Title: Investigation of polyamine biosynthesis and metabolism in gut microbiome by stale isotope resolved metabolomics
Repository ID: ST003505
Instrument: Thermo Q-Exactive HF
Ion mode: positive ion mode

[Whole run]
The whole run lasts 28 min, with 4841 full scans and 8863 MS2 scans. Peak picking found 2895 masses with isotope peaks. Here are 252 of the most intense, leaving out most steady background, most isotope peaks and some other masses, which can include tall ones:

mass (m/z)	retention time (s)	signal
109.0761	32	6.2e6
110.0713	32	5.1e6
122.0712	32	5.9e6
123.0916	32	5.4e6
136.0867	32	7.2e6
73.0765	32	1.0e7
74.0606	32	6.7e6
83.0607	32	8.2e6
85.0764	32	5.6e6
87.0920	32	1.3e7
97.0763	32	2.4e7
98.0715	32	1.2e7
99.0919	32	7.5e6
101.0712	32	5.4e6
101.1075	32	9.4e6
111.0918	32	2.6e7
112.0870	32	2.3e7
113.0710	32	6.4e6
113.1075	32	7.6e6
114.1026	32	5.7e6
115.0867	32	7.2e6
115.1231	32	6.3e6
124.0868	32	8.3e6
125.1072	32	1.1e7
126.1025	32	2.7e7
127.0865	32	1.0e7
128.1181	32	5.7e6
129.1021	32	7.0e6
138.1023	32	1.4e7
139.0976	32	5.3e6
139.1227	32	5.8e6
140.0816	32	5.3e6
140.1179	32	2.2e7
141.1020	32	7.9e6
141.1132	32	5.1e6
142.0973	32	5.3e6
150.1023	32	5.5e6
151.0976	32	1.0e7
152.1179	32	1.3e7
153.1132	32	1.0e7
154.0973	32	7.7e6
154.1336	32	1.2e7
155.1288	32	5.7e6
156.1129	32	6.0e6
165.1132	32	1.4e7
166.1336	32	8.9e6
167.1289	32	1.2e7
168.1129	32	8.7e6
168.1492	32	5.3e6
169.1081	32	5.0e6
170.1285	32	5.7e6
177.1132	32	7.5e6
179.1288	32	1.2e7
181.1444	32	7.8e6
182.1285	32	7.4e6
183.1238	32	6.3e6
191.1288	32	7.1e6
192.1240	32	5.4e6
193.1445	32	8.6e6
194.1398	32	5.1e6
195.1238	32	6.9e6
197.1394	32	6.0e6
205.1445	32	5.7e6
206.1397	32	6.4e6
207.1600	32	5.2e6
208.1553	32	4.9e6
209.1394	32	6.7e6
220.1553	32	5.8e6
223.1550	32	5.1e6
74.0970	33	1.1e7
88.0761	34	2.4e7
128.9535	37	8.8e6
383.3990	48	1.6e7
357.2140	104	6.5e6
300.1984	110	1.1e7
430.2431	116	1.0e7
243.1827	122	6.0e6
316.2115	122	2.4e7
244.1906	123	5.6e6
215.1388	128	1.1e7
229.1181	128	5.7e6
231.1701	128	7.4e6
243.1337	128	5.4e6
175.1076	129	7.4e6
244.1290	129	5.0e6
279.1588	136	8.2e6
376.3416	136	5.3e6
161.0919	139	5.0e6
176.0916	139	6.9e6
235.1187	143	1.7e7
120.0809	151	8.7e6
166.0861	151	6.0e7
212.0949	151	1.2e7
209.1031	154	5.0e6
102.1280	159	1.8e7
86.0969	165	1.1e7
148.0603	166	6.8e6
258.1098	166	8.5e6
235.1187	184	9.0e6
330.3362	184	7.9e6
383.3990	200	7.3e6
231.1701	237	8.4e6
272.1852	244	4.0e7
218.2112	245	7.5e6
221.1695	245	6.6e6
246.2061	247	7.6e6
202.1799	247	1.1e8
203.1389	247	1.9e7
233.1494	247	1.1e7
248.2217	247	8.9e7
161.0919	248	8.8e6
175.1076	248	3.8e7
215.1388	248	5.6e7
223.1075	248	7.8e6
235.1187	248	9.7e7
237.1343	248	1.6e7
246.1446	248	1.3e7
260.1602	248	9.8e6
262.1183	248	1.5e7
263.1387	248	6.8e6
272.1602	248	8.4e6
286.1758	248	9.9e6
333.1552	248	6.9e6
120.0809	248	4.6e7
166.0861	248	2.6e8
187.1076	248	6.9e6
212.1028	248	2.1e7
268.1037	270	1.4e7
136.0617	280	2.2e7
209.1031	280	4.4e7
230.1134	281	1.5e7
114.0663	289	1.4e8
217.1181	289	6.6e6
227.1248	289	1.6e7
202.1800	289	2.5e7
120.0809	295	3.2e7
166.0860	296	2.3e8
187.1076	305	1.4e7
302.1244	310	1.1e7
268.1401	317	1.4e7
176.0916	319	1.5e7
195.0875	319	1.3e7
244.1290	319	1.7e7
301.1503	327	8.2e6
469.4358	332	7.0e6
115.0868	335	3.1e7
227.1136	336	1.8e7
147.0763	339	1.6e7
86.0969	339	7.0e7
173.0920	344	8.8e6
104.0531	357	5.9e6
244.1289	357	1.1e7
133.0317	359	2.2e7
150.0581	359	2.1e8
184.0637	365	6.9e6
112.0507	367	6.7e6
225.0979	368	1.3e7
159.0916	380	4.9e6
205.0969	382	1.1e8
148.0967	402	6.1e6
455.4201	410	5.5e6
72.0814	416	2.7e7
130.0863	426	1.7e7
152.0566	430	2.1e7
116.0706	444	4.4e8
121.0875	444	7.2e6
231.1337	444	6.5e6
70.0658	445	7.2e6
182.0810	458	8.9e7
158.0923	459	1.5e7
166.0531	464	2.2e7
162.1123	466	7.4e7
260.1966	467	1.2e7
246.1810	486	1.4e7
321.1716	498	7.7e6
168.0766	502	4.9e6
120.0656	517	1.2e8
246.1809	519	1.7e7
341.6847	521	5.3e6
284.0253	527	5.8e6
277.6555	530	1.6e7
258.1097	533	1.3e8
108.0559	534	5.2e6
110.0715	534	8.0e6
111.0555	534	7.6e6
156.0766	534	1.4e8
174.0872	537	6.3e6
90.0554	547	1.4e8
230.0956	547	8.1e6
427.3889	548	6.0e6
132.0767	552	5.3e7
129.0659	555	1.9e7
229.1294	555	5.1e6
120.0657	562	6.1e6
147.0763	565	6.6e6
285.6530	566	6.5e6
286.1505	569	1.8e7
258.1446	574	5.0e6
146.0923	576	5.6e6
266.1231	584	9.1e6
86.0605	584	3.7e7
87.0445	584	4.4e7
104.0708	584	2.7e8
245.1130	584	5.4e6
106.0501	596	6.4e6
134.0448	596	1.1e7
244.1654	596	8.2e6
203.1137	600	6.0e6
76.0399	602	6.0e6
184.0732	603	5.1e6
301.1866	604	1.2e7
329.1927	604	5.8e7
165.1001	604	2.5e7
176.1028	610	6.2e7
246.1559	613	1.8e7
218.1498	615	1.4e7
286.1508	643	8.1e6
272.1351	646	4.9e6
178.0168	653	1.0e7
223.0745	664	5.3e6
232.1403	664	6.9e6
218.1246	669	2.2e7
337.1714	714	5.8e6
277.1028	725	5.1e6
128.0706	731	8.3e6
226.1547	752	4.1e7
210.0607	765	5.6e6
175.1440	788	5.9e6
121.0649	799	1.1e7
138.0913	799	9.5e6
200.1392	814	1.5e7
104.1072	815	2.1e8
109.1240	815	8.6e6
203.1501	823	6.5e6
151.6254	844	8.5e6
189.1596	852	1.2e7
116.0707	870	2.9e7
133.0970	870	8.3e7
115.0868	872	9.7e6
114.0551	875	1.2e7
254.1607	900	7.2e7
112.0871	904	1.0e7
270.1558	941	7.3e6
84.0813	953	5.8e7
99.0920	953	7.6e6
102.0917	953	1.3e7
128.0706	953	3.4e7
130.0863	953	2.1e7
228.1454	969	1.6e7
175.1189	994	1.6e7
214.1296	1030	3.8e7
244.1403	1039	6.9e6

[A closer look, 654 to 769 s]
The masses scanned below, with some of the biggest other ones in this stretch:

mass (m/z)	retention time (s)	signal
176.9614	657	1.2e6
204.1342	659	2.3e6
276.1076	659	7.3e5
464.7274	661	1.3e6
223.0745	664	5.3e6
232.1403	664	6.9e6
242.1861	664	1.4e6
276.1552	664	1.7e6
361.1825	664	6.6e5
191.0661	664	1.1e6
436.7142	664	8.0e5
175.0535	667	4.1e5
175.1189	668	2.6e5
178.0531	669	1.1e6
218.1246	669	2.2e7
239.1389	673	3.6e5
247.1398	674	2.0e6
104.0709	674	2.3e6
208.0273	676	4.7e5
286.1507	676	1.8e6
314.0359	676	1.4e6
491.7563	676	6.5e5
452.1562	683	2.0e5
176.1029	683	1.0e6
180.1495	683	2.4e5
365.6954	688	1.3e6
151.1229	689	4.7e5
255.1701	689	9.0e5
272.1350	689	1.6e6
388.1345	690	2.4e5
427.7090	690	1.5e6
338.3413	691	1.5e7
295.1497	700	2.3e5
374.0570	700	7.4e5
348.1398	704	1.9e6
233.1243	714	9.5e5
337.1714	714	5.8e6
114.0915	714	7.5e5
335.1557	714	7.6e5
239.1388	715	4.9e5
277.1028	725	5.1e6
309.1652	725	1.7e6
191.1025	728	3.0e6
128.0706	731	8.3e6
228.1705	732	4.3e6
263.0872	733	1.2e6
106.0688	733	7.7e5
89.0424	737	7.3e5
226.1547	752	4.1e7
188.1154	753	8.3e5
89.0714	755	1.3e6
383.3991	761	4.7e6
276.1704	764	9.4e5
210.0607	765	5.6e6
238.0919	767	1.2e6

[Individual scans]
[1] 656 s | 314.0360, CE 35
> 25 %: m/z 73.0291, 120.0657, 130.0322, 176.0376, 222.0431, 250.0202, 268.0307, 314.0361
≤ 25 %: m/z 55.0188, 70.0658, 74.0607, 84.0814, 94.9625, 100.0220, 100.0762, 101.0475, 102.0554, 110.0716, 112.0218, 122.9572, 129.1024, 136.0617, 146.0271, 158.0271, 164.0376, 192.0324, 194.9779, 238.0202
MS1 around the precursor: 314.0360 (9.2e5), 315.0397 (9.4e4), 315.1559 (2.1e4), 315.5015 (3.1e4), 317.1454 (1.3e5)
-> C9H16NO7S2+; most likely C9H15NO7S2 as [M+H]+. No structure assigned. Estimated probability 0.94. Likely class: Carboxylic acids and derivatives.
Fragment ions:
70.0658 = C4H8N+
73.0291 = C3H5O2+
74.0607 = C3H8NO+
84.0814 = C5H10N+
94.9625 = CH3OS2+
100.0220 = C4H6NS+
100.0762 = C5H10NO+
102.0554 = C4H8NO2+
112.0218 = C5H6NS+
120.0657 = C4H10NO3+ (C5H6O4S2 lost)
122.9572 = C2H3O2S2+ (C7H13NO5 lost)
130.0322 = C5H8NOS+ (C4H8O6S lost)
136.0617 = C4H10NO4+ (C5H6O3S2 lost)
146.0271 = C5H8NO2S+ (C4H8O5S lost)
158.0271 = C6H8NO2S+ (C3H8O5S lost)
176.0376 = C6H10NO3S+ (C3H6O4S lost)
194.9779 = C5H7O4S2+ (C4H9NO3 lost)
222.0431 = C7H12NO5S+ (C2H4O2S lost)
238.0202 = C7H12NO4S2+ (C2H4O3 lost)
250.0202 = C8H12NO4S2+ (CH2O2 + H2O lost)
268.0307 = C8H14NO5S2+ (CH2O2 lost)
314.0361 = precursor
Chance of each structure for C9H15NO7S2 [M+H]+:
CC(O)C(NC(CSSCC(=O)O)C(=O)O)C(=O)O (in silico): 9%
O=C(O)CSSCC(NC(CCO)C(=O)O)C(=O)O (in silico): 5%
something else: 86%

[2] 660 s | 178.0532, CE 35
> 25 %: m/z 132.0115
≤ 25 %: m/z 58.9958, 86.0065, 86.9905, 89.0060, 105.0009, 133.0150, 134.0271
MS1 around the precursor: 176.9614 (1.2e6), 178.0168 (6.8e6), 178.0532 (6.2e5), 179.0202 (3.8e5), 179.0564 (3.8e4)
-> C6H12NO3S+; most likely C6H11NO3S as [M+H]+. No structure assigned. Estimated probability 0.96. Likely class: Carboxylic acids and derivatives.
Fragment ions:
86.0065 = C3H4NS+ (C3H8O3 lost)
105.0009 = C3H5O2S+ (C3H7NO lost)
132.0115 = C4H6NO2S+ (C2H6O lost)
Chance of each structure for C6H11NO3S [M+H]+:
2-(2-hydroxyethyl)-1,3-thiazolidine-4-carboxylic acid, O=C(O)C1CSC(CCO)N1: 41%
S-(propanal-3-yl)-cysteine, NC(CSCCC=O)C(=O)O: 26%
something else: 33%

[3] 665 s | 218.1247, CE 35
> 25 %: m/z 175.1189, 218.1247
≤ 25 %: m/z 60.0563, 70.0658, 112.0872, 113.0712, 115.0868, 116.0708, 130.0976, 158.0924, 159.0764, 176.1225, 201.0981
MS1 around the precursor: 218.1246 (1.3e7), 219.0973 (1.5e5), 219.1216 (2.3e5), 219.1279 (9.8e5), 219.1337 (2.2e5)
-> C7H16N5O3+; most likely C7H15N5O3 as [M+H]+. No structure assigned. Estimated probability 1.00. Likely class: Carboxylic acids and derivatives.
Fragment ions:
70.0658 = C4H8N+ (C3H8N4O3 lost)
112.0872 = C5H10N3+ (C2H6N2O3 lost)
116.0708 = C5H10NO2+ (C2H6N4O lost)
130.0976 = C5H12N3O+ (C2H4N2O2 lost)
158.0924 = C6H12N3O2+ (CH4N2O lost)
159.0764 = C6H11N2O3+ (CH5N3 lost)
175.1189 = C6H15N4O2+ (HNCO lost)
201.0981 = C7H13N4O3+ (NH3 lost)
218.1247 = precursor
Chance of each structure for C7H15N5O3 [M+H]+:
NC(=O)NC(CCCN=C(N)N)C(=O)O: 49%
something else: 51%

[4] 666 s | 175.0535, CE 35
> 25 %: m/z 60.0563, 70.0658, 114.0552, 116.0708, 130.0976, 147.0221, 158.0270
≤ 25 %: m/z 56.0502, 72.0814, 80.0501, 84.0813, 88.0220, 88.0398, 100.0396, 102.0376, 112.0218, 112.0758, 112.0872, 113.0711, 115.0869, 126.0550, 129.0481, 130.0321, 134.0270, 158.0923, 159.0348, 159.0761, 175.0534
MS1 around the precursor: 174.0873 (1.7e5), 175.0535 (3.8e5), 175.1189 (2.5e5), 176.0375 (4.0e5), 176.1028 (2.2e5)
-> Best ion formula, uncertain: C6H11N2O2S+. Estimated probability 0.78. Likely class: Carboxylic acids and derivatives.
Fragment ions:
56.0502 = C3H6N+ (C3H5NO2S lost)
70.0658 = C4H8N+ (C2H3NO2S lost)
72.0814 = C4H10N+ (C2HNO2S lost)
80.0501 = C5H6N+ (CH5NO2S lost)
84.0813 = C5H10N+ (CHNO2S lost)
88.0220 = C3H6NS+ (C3H5NO2 lost)
88.0398 = C3H6NO2+ (C3H5NS lost)
100.0396 = C4H6NO2+ (C2H5NS lost)
102.0376 = C4H8NS+ (C2H3NO2 lost)
112.0218 = C5H6NS+ (CH5NO2 lost)
112.0758 = C6H10NO+ (HNOS lost)
113.0711 = C5H9N2O+ (CH2OS lost)
114.0552 = C5H8NO2+ (CH3NS lost)
115.0869 = C5H11N2O+ (COS lost)
116.0708 = C5H10NO2+ (CHNS lost)
126.0550 = C6H8NO2+ (H3NS lost)
129.0481 = C5H9N2S+ (CH2O2 lost)
130.0321 = C5H8NOS+ (CH3NO lost)
134.0270 = C4H8NO2S+ (C2H3N lost)
147.0221 = C4H7N2O2S+ (C2H4 lost)
158.0270 = C6H8NO2S+ (NH3 lost)
175.0534 = precursor

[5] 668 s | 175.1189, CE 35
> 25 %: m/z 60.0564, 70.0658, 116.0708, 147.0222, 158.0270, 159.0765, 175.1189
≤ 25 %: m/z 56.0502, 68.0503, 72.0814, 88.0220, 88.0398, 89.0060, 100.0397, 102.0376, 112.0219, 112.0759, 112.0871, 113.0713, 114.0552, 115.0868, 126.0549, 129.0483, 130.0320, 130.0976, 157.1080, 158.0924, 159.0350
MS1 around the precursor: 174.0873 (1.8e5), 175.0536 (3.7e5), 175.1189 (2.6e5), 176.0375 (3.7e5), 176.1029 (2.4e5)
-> [M+H]+ of C6H14N4O2; a weak lead is Arginine, NC(N)=NCCCC(N)C(=O)O or something close to it. Estimated probability 0.50. Likely class: Carboxylic acids and derivatives. The spectrum may be mixed.
Fragment ions:
56.0502 = C3H6N+ (C3H9N3O2 lost)
68.0503 = C4H6N+ (C2H9N3O2 lost)
70.0658 = C4H8N+ (C2H7N3O2 lost)
72.0814 = C4H10N+ (C2H5N3O2 lost)
88.0398 = C3H6NO2+ (C3H9N3 lost)
100.0397 = C4H6NO2+ (C2H9N3 lost)
112.0871 = C5H10N3+ (CH5NO2 lost)
113.0713 = C5H9N2O+ (CH6N2O lost)
114.0552 = C5H8NO2+ (CH7N3 lost)
115.0868 = C5H11N2O+ (CH4N2O lost)
116.0708 = C5H10NO2+ (CH5N3 lost)
130.0976 = C5H12N3O+ (CH3NO lost)
157.1080 = C6H13N4O+ (H2O lost)
158.0924 = C6H12N3O2+ (NH3 lost)
175.1189 = precursor
Chance of each structure for C6H14N4O2 [M+H]+:
Arginine, NC(N)=NCCCC(N)C(=O)O: 28%
something else: 72%

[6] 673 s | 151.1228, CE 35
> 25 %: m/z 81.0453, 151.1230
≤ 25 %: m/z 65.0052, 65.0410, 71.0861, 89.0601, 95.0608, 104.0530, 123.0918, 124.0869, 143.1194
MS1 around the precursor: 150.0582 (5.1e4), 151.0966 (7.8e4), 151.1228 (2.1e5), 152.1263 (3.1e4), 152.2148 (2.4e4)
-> Composition C9H15N2+; not identified further. Estimated probability 1.00.
Fragment ions:
71.0861 = C5H11+ (C4H4N2 lost)
81.0453 = C4H5N2+ (C5H10 lost)
95.0608 = C5H7N2+ (C4H8 lost)
123.0918 = C7H11N2+ (C2H4 lost)
151.1230 = precursor

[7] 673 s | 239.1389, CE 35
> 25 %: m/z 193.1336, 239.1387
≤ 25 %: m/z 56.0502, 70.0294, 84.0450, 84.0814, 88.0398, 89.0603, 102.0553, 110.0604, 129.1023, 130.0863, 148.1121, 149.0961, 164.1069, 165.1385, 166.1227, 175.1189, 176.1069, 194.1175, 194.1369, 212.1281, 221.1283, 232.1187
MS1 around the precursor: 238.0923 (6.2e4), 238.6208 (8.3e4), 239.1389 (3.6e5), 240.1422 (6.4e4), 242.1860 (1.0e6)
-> Composition C12H19N2O3+; not identified further. Estimated probability 0.98. Likely class: Carboxylic acids and derivatives.
Fragment ions:
56.0502 = C3H6N+ (C9H13NO3 lost)
84.0450 = C4H6NO+ (C8H13NO2 lost)
84.0814 = C5H10N+ (C7H9NO3 lost)
148.1121 = C10H14N+ (C2H5NO3 lost)
164.1069 = C10H14NO+ (C2H5NO2 lost)
165.1385 = C10H17N2+ (C2H2O3 lost)
166.1227 = C10H16NO+ (C2H3NO2 lost)
176.1069 = C11H14NO+ (CH5NO2 lost)
193.1336 = C11H17N2O+ (CH2O2 lost)
194.1175 = C11H16NO2+ (CH3NO lost)
212.1281 = C11H18NO3+ (HCN lost)
221.1283 = C12H17N2O2+ (H2O lost)
239.1387 = precursor
Chance of each structure for C12H18N2O3 [M+H]+:
O=C(O)C1C2CNCC(C2)C2CCCC(=O)N21: 4%
2-amino-6-(2-formyl-5-methylpyrrol-1-yl)hexanoic acid, Cc1ccc(C=O)n1CCCCC(N)C(=O)O (in silico): 4%
O=C(O)C1CC2(CN1)CC1(CCCC1)NC2=O: 3%
something else: 89%

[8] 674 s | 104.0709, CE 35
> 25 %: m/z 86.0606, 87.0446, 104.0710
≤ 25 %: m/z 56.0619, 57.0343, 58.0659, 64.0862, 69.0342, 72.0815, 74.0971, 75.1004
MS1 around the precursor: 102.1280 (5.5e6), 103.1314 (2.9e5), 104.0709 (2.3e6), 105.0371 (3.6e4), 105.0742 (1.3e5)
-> C4H10NO2+; most likely C4H9NO2 as [M+H]+. No structure assigned. Estimated probability 0.94.
Fragment ions:
57.0343 = C3H5O+ (CH5NO lost)
58.0659 = C3H8N+ (CH2O2 lost)
69.0342 = C4H5O+ (H2O + NH3 lost)
86.0606 = C4H8NO+ (H2O lost)
87.0446 = C4H7O2+ (NH3 lost)
104.0710 = precursor
Chance of each structure for C4H9NO2 [M+H]+:
gamma-Aminobutyric acid, NCCCC(=O)O: 40%
something else: 60%

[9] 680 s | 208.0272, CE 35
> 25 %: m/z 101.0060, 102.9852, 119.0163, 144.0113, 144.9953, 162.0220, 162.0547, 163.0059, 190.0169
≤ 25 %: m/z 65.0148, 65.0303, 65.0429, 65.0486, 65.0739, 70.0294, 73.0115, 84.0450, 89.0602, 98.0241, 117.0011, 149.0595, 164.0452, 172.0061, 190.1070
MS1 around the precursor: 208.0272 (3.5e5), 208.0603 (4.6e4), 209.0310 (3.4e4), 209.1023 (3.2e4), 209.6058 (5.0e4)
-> C6H10NO5S+; most likely C6H9NO5S as [M+H]+. No structure assigned. Estimated probability 0.94.
Fragment ions:
70.0294 = C3H4NO+ (C3H6O4S lost)
73.0115 = C3H5S+ (C3H5NO5 lost)
84.0450 = C4H6NO+ (C2H4O4S lost)
89.0602 = C4H9O2+ (C2HNO3S lost)
98.0241 = C4H4NO2+ (C2H6O3S lost)
101.0060 = C4H5OS+ (C2H5NO4 lost)
102.9852 = C3H3O2S+ (C3H7NO3 lost)
117.0011 = C4H5O2S+ (C2H5NO3 lost)
119.0163 = C4H7O2S+ (C2H3NO3 lost)
144.0113 = C5H6NO2S+ (CH2O2 + H2O lost)
144.9953 = C5H5O3S+ (CH5NO2 lost)
162.0220 = C5H8NO3S+ (CH2O2 lost)
163.0059 = C5H7O4S+ (CH3NO lost)
172.0061 = C6H6NO3S+ (2 H2O lost)
190.0169 = C6H8NO4S+ (H2O lost)

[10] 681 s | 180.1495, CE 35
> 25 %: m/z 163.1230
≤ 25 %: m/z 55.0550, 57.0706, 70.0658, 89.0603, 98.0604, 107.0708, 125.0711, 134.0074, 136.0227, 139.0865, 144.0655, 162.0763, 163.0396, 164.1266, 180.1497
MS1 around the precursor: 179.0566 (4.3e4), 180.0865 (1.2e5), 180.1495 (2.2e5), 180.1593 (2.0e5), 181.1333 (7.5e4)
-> Candidate ion formulas, none certain: C10H18N3+ 0.60. The first would be C10H17N3 as [M+H]+. Precursor loses NH3 to 163.1230. Low-mass fragments fit 163.1230 C10H15N2+. The spectrum may be mixed.

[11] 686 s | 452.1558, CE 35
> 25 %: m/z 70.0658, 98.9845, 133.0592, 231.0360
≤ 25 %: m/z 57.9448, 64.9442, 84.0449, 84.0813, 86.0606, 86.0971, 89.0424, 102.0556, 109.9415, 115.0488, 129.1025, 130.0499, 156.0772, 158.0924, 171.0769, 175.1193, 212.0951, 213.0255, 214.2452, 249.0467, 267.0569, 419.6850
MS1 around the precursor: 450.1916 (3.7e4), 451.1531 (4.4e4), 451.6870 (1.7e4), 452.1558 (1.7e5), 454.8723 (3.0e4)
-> Low-mass fragments fit 171.0769 C7H11N2O3+, 158.0924 C6H12N3O2+, 156.0772 C6H10N3O2+, 130.0499 C5H8NO3+, 129.1025 C6H13N2O+, 102.0556 C4H8NO2+, 86.0971 C5H12N+, 86.0606 C4H8NO+, 84.0813 C5H10N+, 84.0449 C4H6NO+, 70.0658 C4H8N+.

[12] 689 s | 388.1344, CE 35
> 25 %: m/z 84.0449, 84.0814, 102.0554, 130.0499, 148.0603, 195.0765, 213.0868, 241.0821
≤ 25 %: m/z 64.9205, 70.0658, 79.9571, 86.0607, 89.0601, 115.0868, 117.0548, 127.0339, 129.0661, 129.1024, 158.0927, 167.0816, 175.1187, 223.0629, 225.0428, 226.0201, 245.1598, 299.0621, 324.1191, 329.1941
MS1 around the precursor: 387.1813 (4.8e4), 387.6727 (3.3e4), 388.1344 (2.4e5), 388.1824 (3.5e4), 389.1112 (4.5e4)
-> C15H22N3O9+; most likely C15H21N3O9 as [M+H]+. No structure assigned. Estimated probability 0.90.
Fragment ions:
70.0658 = C4H8N+
84.0449 = C4H6NO+
84.0814 = C5H10N+
86.0607 = C4H8NO+
89.0601 = C4H9O2+
102.0554 = C4H8NO2+
115.0868 = C5H11N2O+
117.0548 = C5H9O3+
129.0661 = C5H9N2O2+
129.1024 = C6H13N2O+
130.0499 = C5H8NO3+
148.0603 = C5H10NO4+
158.0927 = C6H12N3O2+
167.0816 = C8H11N2O2+
195.0765 = C9H11N2O3+ (C6H11NO6 lost)
213.0868 = C9H13N2O4+ (C6H9NO5 lost)
223.0629 = C14H9NO2+•
225.0428 = C13H7NO3+•
226.0201 = C5H8NO9+ (C10H14N2 lost)
241.0821 = C10H13N2O5+ (C5H9NO4 lost)
324.1191 = C14H18N3O6+ (CH2O2 + H2O lost)
Chance of each structure:
O=C(O)CCC(NC(=O)C(CCC(=O)O)NC(=O)C1CCC(=O)N1)C(=O)O as [M+H]+ (in silico): 15%
H-Glu-Glu-Glu-OH, NC(CCC(=O)O)C(=O)NC(CCC(=O)O)C(=O)NC(CCC(=O)O)C(=O)O as [M+H-H2O]+: 11%
something else: 74%

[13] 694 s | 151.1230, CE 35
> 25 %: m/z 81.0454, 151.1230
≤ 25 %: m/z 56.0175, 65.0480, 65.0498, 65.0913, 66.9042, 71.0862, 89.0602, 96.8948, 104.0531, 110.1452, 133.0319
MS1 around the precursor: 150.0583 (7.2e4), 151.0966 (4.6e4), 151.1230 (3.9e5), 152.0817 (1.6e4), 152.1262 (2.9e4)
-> Composition C9H15N2+; not identified further. This scan alone may not settle the call. Estimated probability 0.98.
Fragment ions:
71.0862 = C5H11+ (C4H4N2 lost)
81.0454 = C4H5N2+ (C5H10 lost)
151.1230 = precursor

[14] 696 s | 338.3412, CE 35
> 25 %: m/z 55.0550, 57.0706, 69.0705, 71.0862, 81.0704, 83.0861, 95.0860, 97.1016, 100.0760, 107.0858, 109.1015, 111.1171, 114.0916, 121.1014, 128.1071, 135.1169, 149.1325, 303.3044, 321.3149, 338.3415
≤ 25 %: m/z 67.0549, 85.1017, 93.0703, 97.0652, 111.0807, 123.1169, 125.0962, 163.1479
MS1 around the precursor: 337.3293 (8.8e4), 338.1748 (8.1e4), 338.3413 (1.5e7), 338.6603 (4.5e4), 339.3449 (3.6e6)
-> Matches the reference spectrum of FA 22:1 amide: C22H43NO, ion [M+H]+. Class: fatty acid amide.
Fragment ions:
55.0550 = C4H7+
57.0706 = C4H9+
67.0549 = C5H7+
69.0705 = C5H9+
71.0862 = C5H11+
81.0704 = C6H9+
83.0861 = C6H11+
85.1017 = C6H13+
93.0703 = C7H9+
95.0860 = C7H11+
97.0652 = C6H9O+
97.1016 = C7H13+
100.0760 = C5H10NO+
107.0858 = C8H11+
109.1015 = C8H13+
111.0807 = C7H11O+
111.1171 = C8H15+
114.0916 = C6H12NO+
121.1014 = C9H13+
123.1169 = C9H15+
125.0962 = C8H13O+
128.1071 = C7H14NO+
135.1169 = C10H15+
149.1325 = C11H17+
163.1479 = C12H19+
303.3044 = C22H39+ (H2O + NH3 lost)
321.3149 = C22H41O+ (NH3 lost)
338.3415 = precursor

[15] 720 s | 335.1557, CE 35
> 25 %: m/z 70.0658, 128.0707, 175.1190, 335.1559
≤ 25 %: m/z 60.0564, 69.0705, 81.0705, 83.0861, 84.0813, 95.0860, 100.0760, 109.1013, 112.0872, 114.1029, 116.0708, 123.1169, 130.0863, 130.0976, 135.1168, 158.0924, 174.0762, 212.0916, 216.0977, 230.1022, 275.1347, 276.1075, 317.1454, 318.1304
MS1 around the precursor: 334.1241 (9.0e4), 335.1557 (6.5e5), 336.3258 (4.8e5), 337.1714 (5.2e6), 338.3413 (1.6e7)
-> C12H23N4O7+; most likely C12H22N4O7 as [M+H]+. No structure assigned. Estimated probability 0.94.
Fragment ions:
69.0705 = C5H9+
70.0658 = C4H8N+
81.0705 = C6H9+
83.0861 = C6H11+
84.0813 = C5H10N+
95.0860 = C7H11+
100.0760 = C5H10NO+
109.1013 = C8H13+
112.0872 = C5H10N3+
114.1029 = C5H12N3+
116.0708 = C5H10NO2+
123.1169 = C9H15+
128.0707 = C6H10NO2+
130.0863 = C6H12NO2+
130.0976 = C5H12N3O+
135.1168 = C10H15+
158.0924 = C6H12N3O2+ (C6H11NO5 lost)
174.0762 = C7H12NO4+ (C5H11N3O3 lost)
175.1190 = C6H15N4O2+ (C6H8O5 lost)
212.0916 = C10H14NO4+ (C2H9N3O3 lost)
216.0977 = C8H14N3O4+ (C4H9NO3 lost)
230.1022 = C10H16NO5+ (C2H7N3O2 lost)
275.1347 = C10H19N4O5+ (C2H4O2 lost)
317.1454 = C12H21N4O6+ (H2O lost)
318.1304 = C12H20N3O7+ (NH3 lost)
335.1559 = precursor

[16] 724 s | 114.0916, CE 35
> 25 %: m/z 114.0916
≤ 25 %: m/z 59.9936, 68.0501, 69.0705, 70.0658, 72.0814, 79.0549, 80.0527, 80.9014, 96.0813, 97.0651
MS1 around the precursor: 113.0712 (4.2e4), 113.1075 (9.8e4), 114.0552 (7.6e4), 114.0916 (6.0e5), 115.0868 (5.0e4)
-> Composition C6H12NO+; not identified further. Estimated probability 0.99.
Fragment ions:
68.0501 = C4H6N+ (C2H6O lost)
69.0705 = C5H9+ (CH3NO lost)
70.0658 = C4H8N+ (C2H4O lost)
72.0814 = C4H10N+ (C2H2O lost)
79.0549 = C6H7+ (H2O + NH3 lost)
96.0813 = C6H10N+ (H2O lost)
97.0651 = C6H9O+ (NH3 lost)
114.0916 = precursor

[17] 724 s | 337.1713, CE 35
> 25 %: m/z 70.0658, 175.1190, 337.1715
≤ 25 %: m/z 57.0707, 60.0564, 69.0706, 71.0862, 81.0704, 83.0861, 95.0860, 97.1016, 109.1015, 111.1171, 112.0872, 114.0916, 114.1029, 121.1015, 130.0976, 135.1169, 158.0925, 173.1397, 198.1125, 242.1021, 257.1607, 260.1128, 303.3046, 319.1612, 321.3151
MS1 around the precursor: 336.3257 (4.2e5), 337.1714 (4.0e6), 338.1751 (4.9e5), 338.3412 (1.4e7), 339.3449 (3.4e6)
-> Best ion formula, uncertain: C12H25N4O7+. Estimated probability 0.57. Likely class: Carboxylic acids and derivatives.
Fragment ions:
57.0707 = C4H9+
69.0706 = C5H9+
70.0658 = C4H8N+
71.0862 = C5H11+
81.0704 = C6H9+
83.0861 = C6H11+
95.0860 = C7H11+
97.1016 = C7H13+
109.1015 = C8H13+
111.1171 = C8H15+
112.0872 = C5H10N3+
114.0916 = C6H12NO+
114.1029 = C5H12N3+
121.1015 = C9H13+
130.0976 = C5H12N3O+
135.1169 = C10H15+
158.0925 = C6H12N3O2+ (C6H13NO5 lost)
173.1397 = C7H17N4O+ (C5H8O6 lost)
175.1190 = C6H15N4O2+ (C6H10O5 lost)
198.1125 = C10H16NO3+ (C2H9N3O4 lost)
242.1021 = C11H16NO5+
257.1607 = C11H21N4O3+ (CH4O4 lost)
260.1128 = C11H18NO6+ (CH7N3O lost)
319.1612 = C12H23N4O6+ (H2O lost)
337.1715 = precursor
Chance of each structure for C12H24N4O7 [M+H]+:
N2-Fructopyranosylarginine, N=C(N)NCCCC(NCC1(O)OCC(O)C(O)C1O)C(=O)O: 8%
NC(N)=NCCCC(NCC(=O)C(O)C(O)C(O)CO)C(=O)O: 7%
something else: 85%

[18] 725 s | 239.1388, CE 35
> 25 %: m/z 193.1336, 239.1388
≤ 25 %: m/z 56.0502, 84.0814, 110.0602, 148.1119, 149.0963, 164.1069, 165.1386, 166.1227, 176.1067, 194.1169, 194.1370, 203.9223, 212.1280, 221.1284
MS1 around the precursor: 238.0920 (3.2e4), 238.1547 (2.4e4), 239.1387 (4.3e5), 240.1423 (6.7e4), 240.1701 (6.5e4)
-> Composition C12H19N2O3+; not identified further. Estimated probability 0.98. Likely class: Carboxylic acids and derivatives.
Fragment ions:
56.0502 = C3H6N+ (C9H13NO3 lost)
148.1119 = C10H14N+ (C2H5NO3 lost)
164.1069 = C10H14NO+ (C2H5NO2 lost)
165.1386 = C10H17N2+ (C2H2O3 lost)
166.1227 = C10H16NO+ (C2H3NO2 lost)
176.1067 = C11H14NO+ (CH5NO2 lost)
193.1336 = C11H17N2O+ (CH2O2 lost)
212.1280 = C11H18NO3+ (HCN lost)
221.1284 = C12H17N2O2+ (H2O lost)
239.1388 = precursor

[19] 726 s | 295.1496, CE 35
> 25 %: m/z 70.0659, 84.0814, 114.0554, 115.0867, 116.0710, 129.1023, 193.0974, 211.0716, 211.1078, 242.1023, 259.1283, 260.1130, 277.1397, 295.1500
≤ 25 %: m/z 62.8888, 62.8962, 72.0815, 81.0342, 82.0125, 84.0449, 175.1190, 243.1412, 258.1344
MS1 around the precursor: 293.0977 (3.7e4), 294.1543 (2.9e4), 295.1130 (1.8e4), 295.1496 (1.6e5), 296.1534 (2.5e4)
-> C11H23N2O7+; most likely C11H22N2O7 as [M+H]+. No structure assigned. Estimated probability 0.97. Likely class: Carboxylic acids and derivatives.
Fragment ions:
70.0659 = C4H8N+
72.0815 = C4H10N+
81.0342 = C5H5O+
84.0449 = C4H6NO+
84.0814 = C5H10N+
114.0554 = C5H8NO2+ (C6H15NO5 lost)
115.0867 = C5H11N2O+ (C6H12O6 lost)
116.0710 = C5H10NO2+ (C6H13NO5 lost)
129.1023 = C6H13N2O+ (C5H10O6 lost)
193.0974 = C10H13N2O2+
211.0716 = C9H11N2O4+
211.1078 = C10H15N2O3+
242.1023 = C11H16NO5+ (2 H2O + NH3 lost)
260.1130 = C11H18NO6+ (H2O + NH3 lost)
277.1397 = C11H21N2O6+ (H2O lost)
295.1500 = precursor
Chance of each structure for C11H22N2O7 [M+H]+:
NCCCC(NCC(=O)C(O)C(O)C(O)CO)C(=O)O: 12%
NC(CCCNCC(=O)C(O)C(O)C(O)CO)C(=O)O (in silico): 8%
something else: 80%

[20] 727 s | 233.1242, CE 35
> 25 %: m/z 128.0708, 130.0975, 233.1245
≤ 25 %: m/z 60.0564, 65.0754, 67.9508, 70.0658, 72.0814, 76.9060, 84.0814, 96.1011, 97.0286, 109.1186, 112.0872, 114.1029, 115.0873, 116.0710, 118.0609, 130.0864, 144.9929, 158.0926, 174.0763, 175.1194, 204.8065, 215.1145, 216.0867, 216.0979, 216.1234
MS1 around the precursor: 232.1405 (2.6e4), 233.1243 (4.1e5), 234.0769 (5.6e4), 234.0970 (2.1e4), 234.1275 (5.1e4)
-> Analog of Octopine (CC(NC(CCCN=C(N)N)C(=O)O)C(=O)O); mass difference -14.0157, -CH2. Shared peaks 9, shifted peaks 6. That gives C8H16N4O4 ([M+H]+). Reads as one CH2 fewer (demethylated form or lower homolog). The link is tentative.
Fragment ions:
70.0658 = C4H8N+ (C4H9N3O4 lost)
72.0814 = C4H10N+ (C4H7N3O4 lost)
84.0814 = C5H10N+ (C3H7N3O4 lost)
112.0872 = C5H10N3+ (C3H7NO4 lost)
114.1029 = C5H12N3+ (C3H5NO4 lost)
116.0710 = C5H10NO2+ (C3H7N3O2 lost)
128.0708 = C6H10NO2+ (C2H7N3O2 lost)
130.0864 = C6H12NO2+ (C2H5N3O2 lost)
130.0975 = C5H12N3O+ (C3H5NO3 lost)
158.0926 = C6H12N3O2+ (C2H5NO2 lost)
174.0763 = C7H12NO4+ (CH5N3 lost)
175.1194 = C6H15N4O2+ (C2H2O2 lost)
215.1145 = C8H15N4O3+ (H2O lost)
216.0979 = C8H14N3O4+ (NH3 lost)
233.1245 = precursor

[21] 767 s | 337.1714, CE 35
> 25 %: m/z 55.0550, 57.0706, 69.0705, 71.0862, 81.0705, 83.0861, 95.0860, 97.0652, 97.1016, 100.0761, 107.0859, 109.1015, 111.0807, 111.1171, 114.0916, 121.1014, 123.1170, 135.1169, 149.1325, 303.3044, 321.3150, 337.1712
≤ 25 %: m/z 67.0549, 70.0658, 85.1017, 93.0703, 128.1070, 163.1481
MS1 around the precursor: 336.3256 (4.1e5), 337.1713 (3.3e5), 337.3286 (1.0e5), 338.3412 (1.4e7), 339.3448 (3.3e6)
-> Candidate ion formulas, none certain: C12H25N4O7+ 0.58. The first would be C12H24N4O7 as [M+H]+. If C12H25N4O7+: fragment formulas: 135.1169 C10H15+, 128.1070 C7H14NO+, 123.1170 C9H15+, 121.1014 C9H13+, 114.0916 C6H12NO+, 111.1171 C8H15+, 111.0807 C7H11O+, 109.1015 C8H13+, 107.0859 C8H11+, 100.0761 C5H10NO+, 97.1016 C7H13+, 97.0652 C6H9O+, 95.0860 C7H11+, 93.0703 C7H9+, 85.1017 C6H13+, 83.0861 C6H11+, 81.0705 C6H9+, 71.0862 C5H11+, 70.0658 C4H8N+, 69.0705 C5H9+, 67.0549 C5H7+, 57.0706 C4H9+, 55.0550 C4H7+.

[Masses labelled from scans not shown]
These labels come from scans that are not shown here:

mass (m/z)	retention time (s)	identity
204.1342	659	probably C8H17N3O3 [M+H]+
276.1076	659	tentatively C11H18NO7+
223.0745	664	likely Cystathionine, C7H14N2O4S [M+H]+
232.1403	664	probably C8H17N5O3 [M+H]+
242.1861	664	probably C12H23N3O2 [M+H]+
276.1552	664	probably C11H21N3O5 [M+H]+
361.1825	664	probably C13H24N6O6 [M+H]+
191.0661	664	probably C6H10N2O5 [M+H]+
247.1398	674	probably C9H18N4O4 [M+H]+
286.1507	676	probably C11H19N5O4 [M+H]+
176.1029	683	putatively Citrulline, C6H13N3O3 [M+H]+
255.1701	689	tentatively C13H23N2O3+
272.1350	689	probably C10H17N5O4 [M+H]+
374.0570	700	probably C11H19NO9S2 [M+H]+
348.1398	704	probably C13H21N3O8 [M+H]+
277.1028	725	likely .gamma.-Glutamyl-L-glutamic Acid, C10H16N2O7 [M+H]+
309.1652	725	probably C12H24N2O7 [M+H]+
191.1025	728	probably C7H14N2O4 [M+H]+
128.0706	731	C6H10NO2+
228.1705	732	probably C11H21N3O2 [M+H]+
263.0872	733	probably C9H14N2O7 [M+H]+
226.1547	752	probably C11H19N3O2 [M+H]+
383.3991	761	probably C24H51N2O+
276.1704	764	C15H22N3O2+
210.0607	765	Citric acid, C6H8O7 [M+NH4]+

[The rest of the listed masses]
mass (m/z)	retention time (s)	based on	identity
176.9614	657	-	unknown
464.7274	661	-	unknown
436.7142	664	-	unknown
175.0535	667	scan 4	tentatively C6H11N2O2S+
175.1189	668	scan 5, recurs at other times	tentatively Arginine or an isomer, C6H14N4O2 [M+H]+ (the spectrum may be mixed) (perhaps background, or a peak's tail)
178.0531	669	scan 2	probably C6H11NO3S [M+H]+
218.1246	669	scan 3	probably C7H15N5O3 [M+H]+
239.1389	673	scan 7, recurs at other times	C12H19N2O3+ (perhaps background, or a peak's tail)
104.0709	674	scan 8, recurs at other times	probably C4H9NO2 [M+H]+ (perhaps background, or a peak's tail)
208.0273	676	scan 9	probably C6H9NO5S [M+H]+
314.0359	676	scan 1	probably C9H15NO7S2 [M+H]+
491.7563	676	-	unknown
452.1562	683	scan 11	unknown
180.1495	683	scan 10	unknown
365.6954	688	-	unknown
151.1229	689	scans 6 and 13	C9H15N2+
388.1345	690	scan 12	probably C15H21N3O9 [M+H]+
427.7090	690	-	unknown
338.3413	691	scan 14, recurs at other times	putatively FA 22:1 amide, C22H43NO [M+H]+, usually a lab contaminant (perhaps background, or a peak's tail)
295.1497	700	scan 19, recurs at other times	probably C11H22N2O7 [M+H]+ (perhaps background, or a peak's tail)
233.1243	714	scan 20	probably C8H16N4O4 [M+H]+
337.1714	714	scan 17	tentatively C12H25N4O7+
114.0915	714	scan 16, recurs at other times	C6H12NO+ (perhaps background, or a peak's tail)
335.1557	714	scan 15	probably C12H22N4O7 [M+H]+
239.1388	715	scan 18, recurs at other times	C12H19N2O3+ (perhaps background, or a peak's tail)
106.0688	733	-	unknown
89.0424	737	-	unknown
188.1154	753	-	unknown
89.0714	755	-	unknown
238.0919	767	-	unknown